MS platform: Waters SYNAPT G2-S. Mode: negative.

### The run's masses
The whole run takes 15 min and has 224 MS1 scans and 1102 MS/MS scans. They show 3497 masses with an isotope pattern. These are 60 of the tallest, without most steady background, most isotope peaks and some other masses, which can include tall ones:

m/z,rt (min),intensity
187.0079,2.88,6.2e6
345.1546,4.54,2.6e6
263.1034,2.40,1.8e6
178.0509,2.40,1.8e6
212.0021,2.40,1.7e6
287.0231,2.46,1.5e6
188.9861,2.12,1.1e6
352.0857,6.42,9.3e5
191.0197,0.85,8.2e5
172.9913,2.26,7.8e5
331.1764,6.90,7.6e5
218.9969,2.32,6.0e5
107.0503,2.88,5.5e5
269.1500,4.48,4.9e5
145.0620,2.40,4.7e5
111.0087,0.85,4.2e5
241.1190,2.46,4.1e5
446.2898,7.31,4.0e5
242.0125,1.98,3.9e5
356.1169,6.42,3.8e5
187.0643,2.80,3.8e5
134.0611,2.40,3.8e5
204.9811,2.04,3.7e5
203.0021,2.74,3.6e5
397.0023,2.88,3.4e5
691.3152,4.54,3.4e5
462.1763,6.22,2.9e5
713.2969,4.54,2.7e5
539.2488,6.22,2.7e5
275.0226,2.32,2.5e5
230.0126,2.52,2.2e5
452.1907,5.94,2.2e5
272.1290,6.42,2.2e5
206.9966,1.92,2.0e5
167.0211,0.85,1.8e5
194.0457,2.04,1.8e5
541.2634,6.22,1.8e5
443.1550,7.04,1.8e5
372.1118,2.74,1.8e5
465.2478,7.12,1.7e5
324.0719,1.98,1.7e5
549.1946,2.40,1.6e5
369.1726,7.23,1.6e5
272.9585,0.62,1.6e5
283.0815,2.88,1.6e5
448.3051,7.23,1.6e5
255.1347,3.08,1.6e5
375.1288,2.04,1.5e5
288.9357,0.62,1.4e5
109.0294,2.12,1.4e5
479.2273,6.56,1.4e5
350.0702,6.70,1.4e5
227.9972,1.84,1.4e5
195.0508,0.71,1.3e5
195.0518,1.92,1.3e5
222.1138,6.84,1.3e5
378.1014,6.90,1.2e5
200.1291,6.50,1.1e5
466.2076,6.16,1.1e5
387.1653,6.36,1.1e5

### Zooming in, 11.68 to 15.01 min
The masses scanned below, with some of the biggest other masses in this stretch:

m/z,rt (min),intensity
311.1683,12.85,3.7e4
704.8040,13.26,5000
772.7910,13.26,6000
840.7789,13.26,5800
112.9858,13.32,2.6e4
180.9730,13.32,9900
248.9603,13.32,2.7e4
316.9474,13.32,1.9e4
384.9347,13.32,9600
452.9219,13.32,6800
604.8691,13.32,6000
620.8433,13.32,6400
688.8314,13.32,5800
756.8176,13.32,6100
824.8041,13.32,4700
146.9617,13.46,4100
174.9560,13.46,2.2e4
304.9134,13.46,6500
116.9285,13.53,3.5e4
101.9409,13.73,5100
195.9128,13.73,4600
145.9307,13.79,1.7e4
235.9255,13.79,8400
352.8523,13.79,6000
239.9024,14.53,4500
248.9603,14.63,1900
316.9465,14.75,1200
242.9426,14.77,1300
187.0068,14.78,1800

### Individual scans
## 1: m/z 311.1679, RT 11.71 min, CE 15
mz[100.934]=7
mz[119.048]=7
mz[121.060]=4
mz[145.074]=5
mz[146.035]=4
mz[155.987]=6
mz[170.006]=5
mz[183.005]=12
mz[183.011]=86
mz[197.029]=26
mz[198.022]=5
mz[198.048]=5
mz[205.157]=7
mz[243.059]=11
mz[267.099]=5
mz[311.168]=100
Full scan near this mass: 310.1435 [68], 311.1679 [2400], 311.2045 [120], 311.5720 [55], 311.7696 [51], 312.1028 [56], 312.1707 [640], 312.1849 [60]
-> Likely formula C17H28O3S ([M-H]-, ion C17H27O3S-). Likely class: Benzene and substituted derivatives.
Ranked candidates for C17H28O3S [M-H]-: 4-undecylbenzenesulfonic acid, CCCCCCCCCCCc1ccc(S(=O)(=O)O)cc1, p=46% | 4-undecan-3-ylbenzenesulfonic acid, CCCCCCCCC(CC)c1ccc(S(=O)(=O)O)cc1, p=4% | C11-LAS, CCCCCCC(CCCC)c1ccc(S(=O)(=O)O)cc1, p=4% | not listed, p=46%
Peaks: 183.011 = C8H7O3S- | 197.029 = C9H9O3S- | 311.168 = C17H27O3S- (precursor)

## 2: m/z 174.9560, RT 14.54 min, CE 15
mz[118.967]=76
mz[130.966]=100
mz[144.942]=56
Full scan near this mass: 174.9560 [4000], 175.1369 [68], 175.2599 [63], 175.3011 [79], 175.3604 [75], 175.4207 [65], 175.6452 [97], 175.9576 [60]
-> Reads as inorganic or metal-containing ion. This scan alone may not settle the call.

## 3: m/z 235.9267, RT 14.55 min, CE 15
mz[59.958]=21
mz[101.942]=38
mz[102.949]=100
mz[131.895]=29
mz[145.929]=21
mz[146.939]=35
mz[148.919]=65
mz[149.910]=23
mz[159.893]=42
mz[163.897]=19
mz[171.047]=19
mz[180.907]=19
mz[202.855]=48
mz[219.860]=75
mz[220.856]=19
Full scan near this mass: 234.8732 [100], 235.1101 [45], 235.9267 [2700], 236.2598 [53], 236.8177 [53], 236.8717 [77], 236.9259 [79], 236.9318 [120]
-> Reads as inorganic or metal-containing ion. This scan alone may not settle the call.

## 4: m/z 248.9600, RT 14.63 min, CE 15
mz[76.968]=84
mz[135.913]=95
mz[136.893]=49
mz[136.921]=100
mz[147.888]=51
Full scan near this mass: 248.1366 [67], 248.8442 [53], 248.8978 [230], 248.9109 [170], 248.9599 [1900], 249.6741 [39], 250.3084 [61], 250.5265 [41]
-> Reads as inorganic or metal-containing ion. This scan alone may not settle the call.

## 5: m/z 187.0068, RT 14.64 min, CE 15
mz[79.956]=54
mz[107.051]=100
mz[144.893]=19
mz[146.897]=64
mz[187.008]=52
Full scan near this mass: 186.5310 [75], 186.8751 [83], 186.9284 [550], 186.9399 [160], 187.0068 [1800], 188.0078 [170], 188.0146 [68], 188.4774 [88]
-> Tentatively p-Cresol sulfate, Cc1ccc(OS(=O)(=O)O)cc1 or a related isomer (C7H8O4S, [M-H]-). Likely class: Organic sulfuric acids and derivatives.
Ranked candidates for C7H8O4S [M-H]-: p-Cresol sulfate, Cc1ccc(OS(=O)(=O)O)cc1, p=32% | o-cresol sulfate, Cc1ccccc1OS(=O)(=O)O, p=5% | not listed, p=63%
Peaks: 107.051 = C7H7O- | 187.008 = C7H7O4S- (precursor)

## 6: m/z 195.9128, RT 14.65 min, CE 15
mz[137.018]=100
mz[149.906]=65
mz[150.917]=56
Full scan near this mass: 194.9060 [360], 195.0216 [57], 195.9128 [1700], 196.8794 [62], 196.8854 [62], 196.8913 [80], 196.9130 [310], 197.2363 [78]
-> Reads as inorganic or metal-containing ion. This scan alone may not settle the call.

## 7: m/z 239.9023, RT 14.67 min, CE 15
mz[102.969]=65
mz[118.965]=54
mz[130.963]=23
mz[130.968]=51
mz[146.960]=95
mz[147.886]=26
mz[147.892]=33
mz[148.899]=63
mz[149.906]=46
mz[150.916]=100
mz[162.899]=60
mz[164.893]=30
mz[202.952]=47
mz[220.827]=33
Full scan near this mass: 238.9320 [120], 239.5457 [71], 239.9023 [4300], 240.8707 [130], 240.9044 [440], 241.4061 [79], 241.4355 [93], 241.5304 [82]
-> Reads as inorganic or metal-containing ion. This scan alone may not settle the call.

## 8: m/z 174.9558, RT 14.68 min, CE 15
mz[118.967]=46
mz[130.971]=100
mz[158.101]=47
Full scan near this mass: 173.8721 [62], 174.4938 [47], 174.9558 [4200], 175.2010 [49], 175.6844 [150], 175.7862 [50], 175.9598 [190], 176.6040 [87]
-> Reads as inorganic or metal-containing ion. This scan alone may not settle the call.

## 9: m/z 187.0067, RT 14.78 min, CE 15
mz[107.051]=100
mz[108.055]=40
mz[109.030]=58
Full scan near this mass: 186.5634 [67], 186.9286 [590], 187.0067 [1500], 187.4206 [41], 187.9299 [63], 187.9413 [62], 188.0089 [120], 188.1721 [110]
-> Likely formula C7H8O4S ([M-H]-, ion C7H7O4S-). This scan alone may not settle the call.
Ranked candidates for C7H8O4S [M-H]-: (3-methylphenyl) hydrogen sulfate, Cc1cccc(OS(=O)(=O)O)c1, p=6% | p-Cresol sulfate, Cc1ccc(OS(=O)(=O)O)cc1, p=4% | o-cresol sulfate, Cc1ccccc1OS(=O)(=O)O, p=3% | not listed, p=87%
Peaks: 107.051 = C7H7O- | 109.030 = C6H5O2-

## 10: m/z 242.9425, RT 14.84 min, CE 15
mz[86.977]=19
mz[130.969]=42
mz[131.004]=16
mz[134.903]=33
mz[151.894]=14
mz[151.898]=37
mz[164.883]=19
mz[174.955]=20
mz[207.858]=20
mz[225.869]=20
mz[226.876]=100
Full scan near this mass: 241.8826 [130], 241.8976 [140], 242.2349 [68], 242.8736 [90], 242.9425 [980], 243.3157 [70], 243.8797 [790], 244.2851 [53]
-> Reads as inorganic or metal-containing ion.

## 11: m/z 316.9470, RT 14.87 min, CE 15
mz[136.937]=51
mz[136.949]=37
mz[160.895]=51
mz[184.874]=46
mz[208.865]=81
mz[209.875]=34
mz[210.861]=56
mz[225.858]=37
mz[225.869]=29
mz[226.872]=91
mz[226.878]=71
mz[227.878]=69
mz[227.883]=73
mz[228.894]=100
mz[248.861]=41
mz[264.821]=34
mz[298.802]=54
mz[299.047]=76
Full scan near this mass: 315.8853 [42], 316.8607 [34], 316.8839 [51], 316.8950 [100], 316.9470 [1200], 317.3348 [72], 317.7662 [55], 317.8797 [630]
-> Reads as inorganic or metal-containing ion. This scan alone may not settle the call.

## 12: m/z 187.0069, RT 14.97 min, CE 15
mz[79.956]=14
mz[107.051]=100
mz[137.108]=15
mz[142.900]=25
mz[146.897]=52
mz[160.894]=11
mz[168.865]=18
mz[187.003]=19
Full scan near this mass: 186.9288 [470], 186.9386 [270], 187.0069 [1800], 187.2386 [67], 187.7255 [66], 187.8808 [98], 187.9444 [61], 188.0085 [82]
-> Likely formula C7H8O4S ([M-H]-, ion C7H7O4S-).

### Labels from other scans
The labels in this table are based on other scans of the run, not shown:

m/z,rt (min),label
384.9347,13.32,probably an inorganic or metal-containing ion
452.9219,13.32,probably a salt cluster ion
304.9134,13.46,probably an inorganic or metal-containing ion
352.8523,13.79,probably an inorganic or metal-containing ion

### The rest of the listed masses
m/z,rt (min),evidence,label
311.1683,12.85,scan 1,probably C17H28O3S [M-H]-
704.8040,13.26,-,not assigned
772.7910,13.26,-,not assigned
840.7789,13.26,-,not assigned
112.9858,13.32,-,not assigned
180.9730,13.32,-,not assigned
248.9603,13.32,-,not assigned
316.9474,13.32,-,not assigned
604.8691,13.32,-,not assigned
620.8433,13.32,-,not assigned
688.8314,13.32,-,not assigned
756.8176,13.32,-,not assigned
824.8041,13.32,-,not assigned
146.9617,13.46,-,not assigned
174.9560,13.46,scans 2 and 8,probably an inorganic or metal-containing ion
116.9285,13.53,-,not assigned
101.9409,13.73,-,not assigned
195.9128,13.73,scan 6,probably an inorganic or metal-containing ion
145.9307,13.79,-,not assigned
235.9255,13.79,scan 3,probably an inorganic or metal-containing ion
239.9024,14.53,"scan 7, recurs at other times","probably an inorganic or metal-containing ion (perhaps background, or a peak's tail)"
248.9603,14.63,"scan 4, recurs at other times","probably an inorganic or metal-containing ion (perhaps background, or a peak's tail)"
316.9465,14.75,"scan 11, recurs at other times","probably an inorganic or metal-containing ion (perhaps background, or a peak's tail)"
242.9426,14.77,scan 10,probably an inorganic or metal-containing ion
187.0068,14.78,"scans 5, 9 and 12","tentatively p-Cresol sulfate or an isomer, C7H8O4S [M-H]-"